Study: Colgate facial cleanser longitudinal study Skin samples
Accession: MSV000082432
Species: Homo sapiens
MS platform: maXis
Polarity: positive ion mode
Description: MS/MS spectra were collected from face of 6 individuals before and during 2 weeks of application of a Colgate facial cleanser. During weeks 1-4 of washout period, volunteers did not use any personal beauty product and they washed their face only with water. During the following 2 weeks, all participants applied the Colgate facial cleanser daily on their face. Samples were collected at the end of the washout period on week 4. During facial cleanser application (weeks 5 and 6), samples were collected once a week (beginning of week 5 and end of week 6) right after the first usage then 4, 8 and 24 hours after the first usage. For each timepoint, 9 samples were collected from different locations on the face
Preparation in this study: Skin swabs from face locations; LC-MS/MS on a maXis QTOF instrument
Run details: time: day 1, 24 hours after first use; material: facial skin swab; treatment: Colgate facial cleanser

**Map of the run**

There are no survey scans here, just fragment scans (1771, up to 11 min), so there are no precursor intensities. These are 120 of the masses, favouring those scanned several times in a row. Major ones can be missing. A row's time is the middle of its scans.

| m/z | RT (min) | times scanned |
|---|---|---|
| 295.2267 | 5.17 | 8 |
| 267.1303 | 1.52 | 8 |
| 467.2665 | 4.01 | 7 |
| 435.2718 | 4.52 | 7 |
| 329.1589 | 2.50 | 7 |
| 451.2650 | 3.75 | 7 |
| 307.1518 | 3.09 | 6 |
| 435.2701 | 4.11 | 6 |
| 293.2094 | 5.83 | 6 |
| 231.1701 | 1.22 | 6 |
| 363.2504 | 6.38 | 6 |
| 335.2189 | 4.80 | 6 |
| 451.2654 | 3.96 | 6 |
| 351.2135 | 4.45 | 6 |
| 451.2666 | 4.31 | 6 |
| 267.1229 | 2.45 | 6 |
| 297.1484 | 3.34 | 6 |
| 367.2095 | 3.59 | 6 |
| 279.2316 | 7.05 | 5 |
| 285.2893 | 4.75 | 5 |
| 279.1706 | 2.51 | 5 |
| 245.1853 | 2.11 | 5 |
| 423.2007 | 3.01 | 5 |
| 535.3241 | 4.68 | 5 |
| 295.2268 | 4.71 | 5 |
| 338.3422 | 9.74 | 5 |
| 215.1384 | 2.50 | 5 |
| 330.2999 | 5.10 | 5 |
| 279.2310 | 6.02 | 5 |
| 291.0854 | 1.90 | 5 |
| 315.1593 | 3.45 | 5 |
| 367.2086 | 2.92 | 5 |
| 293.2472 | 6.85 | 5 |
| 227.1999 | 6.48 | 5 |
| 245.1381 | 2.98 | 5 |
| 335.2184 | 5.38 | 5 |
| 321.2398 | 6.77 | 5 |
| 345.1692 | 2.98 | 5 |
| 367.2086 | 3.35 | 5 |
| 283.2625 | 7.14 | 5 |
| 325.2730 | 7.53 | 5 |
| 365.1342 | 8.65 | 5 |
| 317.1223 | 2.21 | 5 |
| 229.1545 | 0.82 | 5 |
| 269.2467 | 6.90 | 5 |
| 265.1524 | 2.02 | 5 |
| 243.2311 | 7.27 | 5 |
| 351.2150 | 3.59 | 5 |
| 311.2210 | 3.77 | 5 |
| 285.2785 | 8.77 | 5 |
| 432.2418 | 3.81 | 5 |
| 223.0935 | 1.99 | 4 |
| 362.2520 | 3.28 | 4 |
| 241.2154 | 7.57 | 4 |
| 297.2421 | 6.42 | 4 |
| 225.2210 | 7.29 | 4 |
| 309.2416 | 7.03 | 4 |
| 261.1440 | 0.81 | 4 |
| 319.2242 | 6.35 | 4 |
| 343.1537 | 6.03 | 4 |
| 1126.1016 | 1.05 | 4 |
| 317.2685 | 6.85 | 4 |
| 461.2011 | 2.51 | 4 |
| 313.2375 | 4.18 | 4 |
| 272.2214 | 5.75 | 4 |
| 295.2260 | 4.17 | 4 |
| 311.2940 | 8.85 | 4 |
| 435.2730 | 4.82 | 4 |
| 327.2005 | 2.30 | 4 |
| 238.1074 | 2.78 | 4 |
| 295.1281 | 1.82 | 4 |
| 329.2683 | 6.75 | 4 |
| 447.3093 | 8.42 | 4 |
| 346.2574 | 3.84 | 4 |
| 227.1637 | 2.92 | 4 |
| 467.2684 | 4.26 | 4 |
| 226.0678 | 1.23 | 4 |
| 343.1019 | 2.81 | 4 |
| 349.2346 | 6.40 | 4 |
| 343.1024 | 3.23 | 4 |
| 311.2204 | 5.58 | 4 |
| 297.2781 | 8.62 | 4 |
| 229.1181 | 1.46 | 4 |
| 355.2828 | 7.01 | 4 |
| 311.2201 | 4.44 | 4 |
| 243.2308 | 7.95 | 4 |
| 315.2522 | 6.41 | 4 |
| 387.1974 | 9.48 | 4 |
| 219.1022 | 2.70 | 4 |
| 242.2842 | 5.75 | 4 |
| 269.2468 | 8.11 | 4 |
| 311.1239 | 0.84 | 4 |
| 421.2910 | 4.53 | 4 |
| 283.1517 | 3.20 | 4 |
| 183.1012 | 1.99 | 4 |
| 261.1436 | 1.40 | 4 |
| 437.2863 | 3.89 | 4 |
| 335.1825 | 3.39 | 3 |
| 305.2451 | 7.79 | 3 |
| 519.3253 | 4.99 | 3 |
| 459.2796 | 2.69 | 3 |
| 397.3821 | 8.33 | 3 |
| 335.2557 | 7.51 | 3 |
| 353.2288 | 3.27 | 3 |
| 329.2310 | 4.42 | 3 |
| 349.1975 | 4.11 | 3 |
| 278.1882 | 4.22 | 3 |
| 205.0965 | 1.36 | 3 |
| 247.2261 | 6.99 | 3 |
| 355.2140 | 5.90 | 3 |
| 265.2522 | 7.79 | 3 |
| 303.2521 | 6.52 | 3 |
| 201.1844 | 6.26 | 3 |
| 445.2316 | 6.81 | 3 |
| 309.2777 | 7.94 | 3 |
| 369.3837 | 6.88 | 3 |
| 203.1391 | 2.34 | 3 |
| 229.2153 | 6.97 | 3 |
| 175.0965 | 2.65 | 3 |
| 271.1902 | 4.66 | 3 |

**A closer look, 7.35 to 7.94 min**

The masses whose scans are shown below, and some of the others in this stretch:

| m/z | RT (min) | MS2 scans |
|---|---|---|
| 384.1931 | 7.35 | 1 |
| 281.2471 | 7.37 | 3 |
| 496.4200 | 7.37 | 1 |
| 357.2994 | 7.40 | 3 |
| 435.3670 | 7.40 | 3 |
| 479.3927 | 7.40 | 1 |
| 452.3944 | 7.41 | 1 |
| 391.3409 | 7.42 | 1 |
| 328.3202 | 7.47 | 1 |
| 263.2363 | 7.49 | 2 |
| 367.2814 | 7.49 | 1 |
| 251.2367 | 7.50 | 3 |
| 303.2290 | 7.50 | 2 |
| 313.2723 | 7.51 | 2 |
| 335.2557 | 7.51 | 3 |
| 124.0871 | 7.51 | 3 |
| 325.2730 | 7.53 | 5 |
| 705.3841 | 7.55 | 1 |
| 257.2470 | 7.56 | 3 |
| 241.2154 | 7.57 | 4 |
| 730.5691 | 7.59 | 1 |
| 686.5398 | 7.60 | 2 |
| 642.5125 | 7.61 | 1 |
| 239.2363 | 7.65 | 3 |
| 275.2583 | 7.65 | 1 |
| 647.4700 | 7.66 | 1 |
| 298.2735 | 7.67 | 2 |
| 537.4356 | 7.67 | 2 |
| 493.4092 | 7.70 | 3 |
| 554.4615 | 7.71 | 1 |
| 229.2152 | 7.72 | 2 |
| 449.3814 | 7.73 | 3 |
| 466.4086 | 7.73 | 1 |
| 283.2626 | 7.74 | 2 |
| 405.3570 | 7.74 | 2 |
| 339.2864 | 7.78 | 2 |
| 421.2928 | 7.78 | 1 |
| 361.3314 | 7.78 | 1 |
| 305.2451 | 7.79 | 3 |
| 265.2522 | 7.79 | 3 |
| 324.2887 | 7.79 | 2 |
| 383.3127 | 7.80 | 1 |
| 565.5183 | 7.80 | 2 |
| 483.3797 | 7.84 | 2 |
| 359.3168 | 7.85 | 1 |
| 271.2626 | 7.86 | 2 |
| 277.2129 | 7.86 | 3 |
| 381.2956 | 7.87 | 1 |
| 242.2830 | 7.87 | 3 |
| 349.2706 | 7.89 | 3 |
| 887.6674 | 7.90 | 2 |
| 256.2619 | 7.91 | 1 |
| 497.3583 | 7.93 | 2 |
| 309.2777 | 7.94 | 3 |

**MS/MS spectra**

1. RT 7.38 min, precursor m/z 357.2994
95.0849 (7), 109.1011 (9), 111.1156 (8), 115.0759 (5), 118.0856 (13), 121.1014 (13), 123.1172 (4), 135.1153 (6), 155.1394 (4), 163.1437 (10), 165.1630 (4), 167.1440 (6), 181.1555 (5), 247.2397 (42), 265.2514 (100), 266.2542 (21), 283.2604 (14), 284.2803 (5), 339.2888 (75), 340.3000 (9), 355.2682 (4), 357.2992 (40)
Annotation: C21H41O4+; most likely C21H40O4 as [M+H]+. No structure assigned. Class: Glycerolipids.
Assigned peaks: 95.0849 C7H11+; 109.1011 C8H13+; 111.1156 C8H15+; 115.0759 C6H11O2+; 121.1014 C9H13+; 123.1172 C9H15+; 135.1153 C10H15+; 165.1630 C12H21+ loss of C9H20O4; 247.2397 C18H31+; 265.2514 C18H33O+ loss of C3H8O3; 283.2604 C18H35O2+ loss of C3H6O2; 339.2888 C21H39O3+ loss of H2O; 357.2992 precursor

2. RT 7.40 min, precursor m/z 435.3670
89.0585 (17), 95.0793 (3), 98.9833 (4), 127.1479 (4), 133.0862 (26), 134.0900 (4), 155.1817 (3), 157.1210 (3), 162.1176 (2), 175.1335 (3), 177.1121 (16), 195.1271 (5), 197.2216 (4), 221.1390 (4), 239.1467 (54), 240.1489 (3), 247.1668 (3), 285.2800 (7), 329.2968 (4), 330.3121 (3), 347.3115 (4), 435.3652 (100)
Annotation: Ion formula C24H51O6+; adduct and structure open.
Assigned peaks: 127.1479 C9H19+; 157.1210 C9H17O2+; 175.1335 C9H19O3+; 239.1467 C10H23O6+ loss of C14H28; 285.2800 C18H37O2+ loss of C6H14O4; 435.3652 precursor

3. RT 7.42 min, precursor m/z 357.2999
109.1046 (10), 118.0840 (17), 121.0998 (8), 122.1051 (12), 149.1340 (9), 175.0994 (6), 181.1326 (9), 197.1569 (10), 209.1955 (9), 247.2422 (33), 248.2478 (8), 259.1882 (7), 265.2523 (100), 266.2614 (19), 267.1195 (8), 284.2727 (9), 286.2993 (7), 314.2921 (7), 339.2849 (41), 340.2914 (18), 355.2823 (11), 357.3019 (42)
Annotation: C21H41O4+; most likely C21H40O4 as [M+H]+. No structure assigned.
Assigned peaks: 121.0998 C9H13+; 247.2422 C18H31+; 259.1882 C14H27O4+ loss of C7H14; 265.2523 C18H33O+ loss of C3H8O3; 357.3019 precursor

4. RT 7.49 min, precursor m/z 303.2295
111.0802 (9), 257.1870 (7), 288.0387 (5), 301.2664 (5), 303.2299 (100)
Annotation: Ion formula C18H32NaO2+; adduct and structure open. Another ion of the same compound would help confirm this.
Assigned peaks: 111.0802 C7H11O+ loss of C11H21NaO; 257.1870 C16H26NaO+ loss of C2H6O; 303.2299 precursor

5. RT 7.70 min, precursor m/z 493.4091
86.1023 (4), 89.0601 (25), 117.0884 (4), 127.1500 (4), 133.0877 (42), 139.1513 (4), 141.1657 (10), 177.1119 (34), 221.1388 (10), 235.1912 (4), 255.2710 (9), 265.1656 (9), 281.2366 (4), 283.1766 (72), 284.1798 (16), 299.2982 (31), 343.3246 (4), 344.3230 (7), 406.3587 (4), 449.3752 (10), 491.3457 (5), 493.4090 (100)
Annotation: Ion formula probably C27H57O7+. This scan alone may not settle the call.
Assigned peaks: 235.1912 C12H27O4+; 265.1656 C12H25O6+; 283.1766 C12H27O7+; 493.4090 precursor
Chance of each structure for C27H56O7 [M+H]+: CCCCCCCCCCCCCCCOCCOCCOCCOCCOCCOCCO, p=0.13; not listed, p=0.87

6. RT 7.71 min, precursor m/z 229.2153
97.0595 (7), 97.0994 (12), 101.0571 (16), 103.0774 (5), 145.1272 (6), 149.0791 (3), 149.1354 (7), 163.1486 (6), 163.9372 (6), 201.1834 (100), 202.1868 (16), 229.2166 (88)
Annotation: Tentatively Ethyl dodecanoate, CCCCCCCCCCCC(=O)OCC or a related isomer (C14H28O2, [M+H]+). Class: Fatty Acyls. This scan alone may not settle the call.
Assigned peaks: 163.1486 C12H19+; 201.1834 C12H25O2+ loss of C2H4; 229.2166 precursor

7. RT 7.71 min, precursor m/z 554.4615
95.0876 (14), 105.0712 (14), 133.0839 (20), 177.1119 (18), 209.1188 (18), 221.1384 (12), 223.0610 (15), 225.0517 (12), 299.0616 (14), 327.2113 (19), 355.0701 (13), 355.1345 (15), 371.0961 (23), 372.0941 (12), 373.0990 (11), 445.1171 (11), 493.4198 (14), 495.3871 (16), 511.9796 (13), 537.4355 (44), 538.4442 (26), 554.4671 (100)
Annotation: Losses from the precursor: NH3 to 537.4355, C3H9N to 495.3871.

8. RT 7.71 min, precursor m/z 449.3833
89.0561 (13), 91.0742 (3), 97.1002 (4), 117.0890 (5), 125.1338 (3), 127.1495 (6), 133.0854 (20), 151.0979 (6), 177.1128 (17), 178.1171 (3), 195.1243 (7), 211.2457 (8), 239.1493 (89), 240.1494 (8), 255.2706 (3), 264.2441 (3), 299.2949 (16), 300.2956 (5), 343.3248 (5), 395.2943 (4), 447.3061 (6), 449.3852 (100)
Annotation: C25H53O6+; most likely C25H52O6 as [M+H]+. No structure assigned. This scan alone may not settle the call.
Assigned peaks: 97.1002 C7H13+; 239.1493 C10H23O6+; 299.2949 C19H39O2+ loss of C6H14O4; 449.3852 precursor
Chance of each structure for C25H52O6 [M+H]+: CCCCCCCCCCCCCCCOCCOCCOCCOCCOCCO, p=0.31; CCCCCCCCOCCOCCOCCOCCOCCOCCCCCCC, p=0.06; CCCCCCCCCCOCCOCCOCCOCCOCCOCCCCC, p=0.05; not listed, p=0.58

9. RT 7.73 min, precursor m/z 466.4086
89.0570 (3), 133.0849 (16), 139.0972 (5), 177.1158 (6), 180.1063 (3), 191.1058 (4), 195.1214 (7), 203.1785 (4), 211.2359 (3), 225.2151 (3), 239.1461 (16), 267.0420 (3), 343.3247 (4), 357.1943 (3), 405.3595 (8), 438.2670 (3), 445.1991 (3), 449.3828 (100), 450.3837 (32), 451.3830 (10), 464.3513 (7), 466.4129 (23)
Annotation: Elutes with scan 8, and together they fit one molecule, C25H52O6, as [M+H]+ there and [M+NH4]+ here. So this ion is probably C25H56NO6+.
Assigned peaks: 195.1214 C8H19O5+; 405.3595 C23H49O5+ loss of C2H7NO; 449.3828 C25H53O6+ loss of NH3; 466.4129 precursor

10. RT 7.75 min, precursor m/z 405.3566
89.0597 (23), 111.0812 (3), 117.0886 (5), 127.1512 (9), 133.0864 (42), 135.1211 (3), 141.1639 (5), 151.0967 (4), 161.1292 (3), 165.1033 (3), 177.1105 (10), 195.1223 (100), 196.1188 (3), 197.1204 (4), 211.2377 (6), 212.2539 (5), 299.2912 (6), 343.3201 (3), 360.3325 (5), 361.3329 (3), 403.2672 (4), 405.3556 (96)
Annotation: Tentatively 2-[2-[2-(2-pentadecoxyethoxy)ethoxy]ethoxy]ethanol, CCCCCCCCCCCCCCCOCCOCCOCCOCCO or a related isomer (C23H48O5, [M+H]+). Class: Organooxygen compounds.
Assigned peaks: 141.1639 C10H21+; 151.0967 C6H15O4+; 195.1223 C8H19O5+; 299.2912 C19H39O2+ loss of C4H10O3; 405.3556 precursor

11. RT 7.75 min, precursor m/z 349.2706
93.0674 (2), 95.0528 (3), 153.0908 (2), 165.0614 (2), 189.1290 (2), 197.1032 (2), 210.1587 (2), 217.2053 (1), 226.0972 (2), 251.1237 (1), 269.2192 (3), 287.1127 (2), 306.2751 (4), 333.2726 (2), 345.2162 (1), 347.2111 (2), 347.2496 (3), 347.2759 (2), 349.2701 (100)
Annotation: Ion formula probably C22H37O3+. This scan alone may not settle the call.

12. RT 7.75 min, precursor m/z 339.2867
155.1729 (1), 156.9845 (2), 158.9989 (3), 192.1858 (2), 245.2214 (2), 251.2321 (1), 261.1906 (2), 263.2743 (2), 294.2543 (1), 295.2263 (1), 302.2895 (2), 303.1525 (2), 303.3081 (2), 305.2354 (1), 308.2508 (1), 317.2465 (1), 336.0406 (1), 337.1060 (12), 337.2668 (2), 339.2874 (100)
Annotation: Ion formula probably C21H39O3+. This scan alone may not settle the call.

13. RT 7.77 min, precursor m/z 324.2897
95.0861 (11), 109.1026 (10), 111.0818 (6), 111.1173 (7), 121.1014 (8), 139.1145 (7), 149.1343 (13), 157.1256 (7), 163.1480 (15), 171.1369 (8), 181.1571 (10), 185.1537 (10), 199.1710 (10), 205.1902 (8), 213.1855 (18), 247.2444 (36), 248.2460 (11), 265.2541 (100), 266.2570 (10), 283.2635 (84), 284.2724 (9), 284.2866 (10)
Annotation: Ion formula C20H38NO2+; adduct and structure open. This scan alone may not settle the call.

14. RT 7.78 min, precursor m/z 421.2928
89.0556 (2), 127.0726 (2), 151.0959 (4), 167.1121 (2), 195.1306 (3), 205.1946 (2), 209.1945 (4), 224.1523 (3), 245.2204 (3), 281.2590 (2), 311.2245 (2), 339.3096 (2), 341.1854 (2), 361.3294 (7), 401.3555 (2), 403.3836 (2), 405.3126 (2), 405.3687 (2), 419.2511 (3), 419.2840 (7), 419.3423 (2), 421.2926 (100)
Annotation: Ion formula probably C23H42NaO5+. Another ion of the same compound would help confirm this.

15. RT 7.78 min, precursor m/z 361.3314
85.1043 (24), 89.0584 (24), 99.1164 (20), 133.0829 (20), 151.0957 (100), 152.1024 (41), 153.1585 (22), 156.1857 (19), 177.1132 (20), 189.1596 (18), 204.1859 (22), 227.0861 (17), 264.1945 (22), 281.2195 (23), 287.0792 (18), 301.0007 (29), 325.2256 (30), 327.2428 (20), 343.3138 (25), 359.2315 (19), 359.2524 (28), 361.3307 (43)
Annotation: Ion formula probably C21H45O4+. This scan alone may not settle the call. Much of the strong signal is not assigned to this ion.

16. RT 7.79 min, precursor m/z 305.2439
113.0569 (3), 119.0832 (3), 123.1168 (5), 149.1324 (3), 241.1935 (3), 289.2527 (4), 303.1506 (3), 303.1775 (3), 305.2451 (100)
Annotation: Ion formula C18H34NaO2+; adduct and structure open. Another ion of the same compound would help confirm this.
Assigned peaks: 113.0569 C4H10NaO2+ loss of C14H24; 123.1168 C9H15+ loss of C9H19NaO2; 149.1324 C11H17+; 305.2451 precursor

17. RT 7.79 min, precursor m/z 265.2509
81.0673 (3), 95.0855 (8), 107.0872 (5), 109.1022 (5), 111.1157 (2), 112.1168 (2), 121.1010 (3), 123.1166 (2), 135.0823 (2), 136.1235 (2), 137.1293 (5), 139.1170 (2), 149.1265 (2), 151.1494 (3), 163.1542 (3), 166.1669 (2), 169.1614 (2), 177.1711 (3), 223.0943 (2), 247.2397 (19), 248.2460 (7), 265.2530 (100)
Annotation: Ion formula C18H33O+; adduct and structure open.

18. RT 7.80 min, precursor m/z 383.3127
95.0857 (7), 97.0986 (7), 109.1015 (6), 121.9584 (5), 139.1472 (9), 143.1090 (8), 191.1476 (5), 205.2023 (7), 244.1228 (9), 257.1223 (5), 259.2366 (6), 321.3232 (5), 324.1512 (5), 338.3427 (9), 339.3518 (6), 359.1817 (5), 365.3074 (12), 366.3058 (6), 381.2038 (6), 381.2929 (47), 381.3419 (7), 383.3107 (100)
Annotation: Fragments with one fitting formula: 139.1472 C10H19+, 109.1015 C8H13+, 95.0857 C7H11+.

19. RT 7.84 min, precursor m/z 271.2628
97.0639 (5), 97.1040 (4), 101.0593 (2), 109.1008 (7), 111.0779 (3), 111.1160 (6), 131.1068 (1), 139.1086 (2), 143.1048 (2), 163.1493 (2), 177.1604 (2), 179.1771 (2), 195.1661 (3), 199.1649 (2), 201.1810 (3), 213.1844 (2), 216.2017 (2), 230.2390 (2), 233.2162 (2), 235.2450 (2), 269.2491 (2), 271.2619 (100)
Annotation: C17H35O2+; most likely C17H34O2 as [M+H]+. No structure assigned.

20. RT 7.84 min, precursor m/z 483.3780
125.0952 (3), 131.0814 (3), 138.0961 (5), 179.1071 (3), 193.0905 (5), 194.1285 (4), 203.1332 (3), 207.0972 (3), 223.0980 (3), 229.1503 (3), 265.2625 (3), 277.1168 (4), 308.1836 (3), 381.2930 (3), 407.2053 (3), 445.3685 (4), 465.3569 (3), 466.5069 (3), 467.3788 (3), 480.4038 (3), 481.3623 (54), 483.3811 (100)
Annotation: Ion formula probably C30H52NaO3+. This scan alone may not settle the call.

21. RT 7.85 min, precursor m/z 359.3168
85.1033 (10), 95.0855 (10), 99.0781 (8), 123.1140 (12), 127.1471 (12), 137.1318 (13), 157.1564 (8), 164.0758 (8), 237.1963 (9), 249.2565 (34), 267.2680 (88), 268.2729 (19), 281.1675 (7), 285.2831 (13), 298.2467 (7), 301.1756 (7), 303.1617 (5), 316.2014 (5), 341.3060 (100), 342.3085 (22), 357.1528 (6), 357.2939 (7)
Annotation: C21H43O4+; most likely C21H42O4 as [M+H]+. No structure assigned. This scan alone may not settle the call.
Assigned peaks: 95.0855 C7H11+; 127.1471 C9H19+; 137.1318 C10H17+; 249.2565 C18H33+; 267.2680 C18H35O+ loss of C3H8O3; 341.3060 C21H41O3+ loss of H2O

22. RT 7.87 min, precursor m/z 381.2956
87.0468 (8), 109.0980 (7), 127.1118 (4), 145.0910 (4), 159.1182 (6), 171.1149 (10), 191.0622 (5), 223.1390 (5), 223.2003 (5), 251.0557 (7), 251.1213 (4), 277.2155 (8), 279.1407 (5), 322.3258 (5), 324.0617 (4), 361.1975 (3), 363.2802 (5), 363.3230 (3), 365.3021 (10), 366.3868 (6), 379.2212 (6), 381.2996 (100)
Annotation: Ion formula C21H42NaO4+; adduct and structure open. Another ion of the same compound would help confirm this.

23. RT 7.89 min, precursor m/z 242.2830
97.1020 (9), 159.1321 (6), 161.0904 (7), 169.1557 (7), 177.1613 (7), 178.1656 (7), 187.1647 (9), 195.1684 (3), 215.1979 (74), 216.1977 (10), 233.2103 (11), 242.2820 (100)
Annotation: Ion formula probably C16H36N+.

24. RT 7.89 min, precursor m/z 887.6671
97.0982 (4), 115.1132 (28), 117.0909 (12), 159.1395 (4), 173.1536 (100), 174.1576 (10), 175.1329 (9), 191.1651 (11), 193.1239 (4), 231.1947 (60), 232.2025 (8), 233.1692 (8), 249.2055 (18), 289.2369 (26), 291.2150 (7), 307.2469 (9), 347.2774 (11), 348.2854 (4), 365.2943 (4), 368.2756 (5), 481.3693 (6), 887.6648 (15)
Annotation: Ion formula probably C46H95O15+. Class: Organooxygen compounds.
Assigned peaks: 117.0909 C6H13O2+; 173.1536 C10H21O2+; 175.1329 C9H19O3+; 191.1651 C10H23O3+; 231.1947 C13H27O3+; 249.2055 C13H29O4+; 289.2369 C16H33O4+; 291.2150 C15H31O5+; 307.2469 C16H35O5+; 347.2774 C19H39O5+; 887.6648 precursor
Chance of each structure for C46H94O15 [M+H]+: CCCCOCC(C)OCC(C)OCC(C)OCC(C)OCC(C)OCC(C)OCC(C)OCC(C)OCC(C)OCC(C)OCC(C)OCC(C)OCC(C)OCC(C)O, p=0.37; CCCCOC(C)COC(C)COC(C)COC(C)COC(C)COC(C)COC(C)COC(C)COC(C)COC(C)COC(C)COC(C)COC(C)COC(C)CO, p=0.14; not listed, p=0.49

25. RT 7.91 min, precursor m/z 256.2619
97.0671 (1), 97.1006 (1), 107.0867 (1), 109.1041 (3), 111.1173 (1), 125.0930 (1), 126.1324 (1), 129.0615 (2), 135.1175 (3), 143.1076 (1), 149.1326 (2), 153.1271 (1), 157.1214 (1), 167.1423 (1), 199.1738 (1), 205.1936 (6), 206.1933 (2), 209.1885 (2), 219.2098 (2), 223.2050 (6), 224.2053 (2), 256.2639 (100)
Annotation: Ion formula probably C16H34NO+. This scan alone may not settle the call.

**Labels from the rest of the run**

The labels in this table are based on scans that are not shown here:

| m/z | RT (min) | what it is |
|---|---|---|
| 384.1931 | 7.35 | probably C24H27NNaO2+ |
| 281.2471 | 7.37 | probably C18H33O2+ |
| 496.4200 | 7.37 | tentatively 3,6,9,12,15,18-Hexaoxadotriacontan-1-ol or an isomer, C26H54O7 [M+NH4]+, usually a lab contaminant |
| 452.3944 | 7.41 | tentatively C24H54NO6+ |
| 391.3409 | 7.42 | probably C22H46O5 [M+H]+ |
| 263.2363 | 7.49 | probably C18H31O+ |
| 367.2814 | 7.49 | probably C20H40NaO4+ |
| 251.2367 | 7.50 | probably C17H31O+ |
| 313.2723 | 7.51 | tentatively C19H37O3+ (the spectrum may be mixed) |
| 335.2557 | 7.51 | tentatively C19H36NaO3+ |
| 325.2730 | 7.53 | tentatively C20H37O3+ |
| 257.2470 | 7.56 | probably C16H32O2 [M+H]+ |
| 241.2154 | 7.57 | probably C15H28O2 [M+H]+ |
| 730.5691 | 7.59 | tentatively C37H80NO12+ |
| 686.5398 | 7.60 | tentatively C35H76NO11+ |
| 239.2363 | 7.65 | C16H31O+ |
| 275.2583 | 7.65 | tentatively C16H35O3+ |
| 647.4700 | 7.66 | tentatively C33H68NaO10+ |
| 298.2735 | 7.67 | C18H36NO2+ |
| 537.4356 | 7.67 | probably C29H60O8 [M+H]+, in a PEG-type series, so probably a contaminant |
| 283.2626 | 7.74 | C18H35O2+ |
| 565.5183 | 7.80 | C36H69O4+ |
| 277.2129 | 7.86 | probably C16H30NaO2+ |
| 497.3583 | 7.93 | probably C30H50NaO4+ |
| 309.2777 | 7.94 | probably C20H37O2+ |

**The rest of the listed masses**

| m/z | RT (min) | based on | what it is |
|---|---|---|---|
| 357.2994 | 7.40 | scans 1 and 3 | probably C21H40O4 [M+H]+ |
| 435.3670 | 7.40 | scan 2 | C24H51O6+ |
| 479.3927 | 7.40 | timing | probably [M+H]+ of the molecule that gives 496.4200 (tentatively 3,6,9,12,15,18-Hexaoxadotriacontan-1-ol or an isomer), usually a lab contaminant |
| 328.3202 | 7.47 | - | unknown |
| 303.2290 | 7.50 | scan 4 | probably C18H32NaO2+ |
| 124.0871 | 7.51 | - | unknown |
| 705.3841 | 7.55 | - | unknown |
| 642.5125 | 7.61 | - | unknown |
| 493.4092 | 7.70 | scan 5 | tentatively C27H57O7+, in a PEG-type series, so probably a contaminant |
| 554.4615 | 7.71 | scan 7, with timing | probably [M+NH4]+ of the molecule that gives 537.4356 (C29H60O8), in a PEG-type series, so probably a contaminant |
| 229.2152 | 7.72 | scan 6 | tentatively Ethyl dodecanoate or an isomer, C14H28O2 [M+H]+ |
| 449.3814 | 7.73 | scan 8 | probably C25H52O6 [M+H]+, in a PEG-type series, so probably a contaminant |
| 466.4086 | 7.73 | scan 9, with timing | probably [M+NH4]+ of the molecule that gives 449.3814 (C25H52O6), in a PEG-type series, so probably a contaminant |
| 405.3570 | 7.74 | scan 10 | tentatively 2-[2-[2-(2-pentadecoxyethoxy)ethoxy]ethoxy]ethanol or an isomer, C23H48O5 [M+H]+, usually a lab contaminant |
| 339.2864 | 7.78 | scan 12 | tentatively C21H39O3+ |
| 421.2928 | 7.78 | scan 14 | tentatively C23H42NaO5+ |
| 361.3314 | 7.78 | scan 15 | tentatively C21H45O4+ (the spectrum may be mixed), in a PEG-type series, so probably a contaminant |
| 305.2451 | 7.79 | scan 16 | probably C18H34NaO2+ |
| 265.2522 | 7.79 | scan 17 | probably C18H33O+ |
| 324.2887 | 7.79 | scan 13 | probably C20H38NO2+ |
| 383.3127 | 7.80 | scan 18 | unknown |
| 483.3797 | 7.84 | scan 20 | tentatively C30H52NaO3+ |
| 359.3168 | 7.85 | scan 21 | probably C21H42O4 [M+H]+ |
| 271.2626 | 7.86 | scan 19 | probably C17H34O2 [M+H]+ |
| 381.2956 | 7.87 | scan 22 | probably C21H42NaO4+ |
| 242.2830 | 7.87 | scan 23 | tentatively C16H36N+ |
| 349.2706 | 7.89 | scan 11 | tentatively C22H37O3+ |
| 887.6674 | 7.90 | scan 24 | tentatively C46H95O15+ |
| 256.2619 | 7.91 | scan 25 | tentatively C16H34NO+ |

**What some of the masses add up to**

- At 7.37 min, 2 masses probably come from one molecule, tentatively 3,6,9,12,15,18-Hexaoxadotriacontan-1-ol or an isomer (C26H54O7), usually a lab contaminant: 496.4200 [M+NH4]+ and 479.3927 [M+H]+.
- At 7.67 min, 2 masses probably come from one molecule, C29H60O8, in a PEG-type series, so probably a contaminant: 537.4356 [M+H]+ and 554.4615 [M+NH4]+.
- At 7.73 min, 2 masses probably come from one molecule, C25H52O6, in a PEG-type series, so probably a contaminant: 449.3814 [M+H]+ and 466.4086 [M+NH4]+.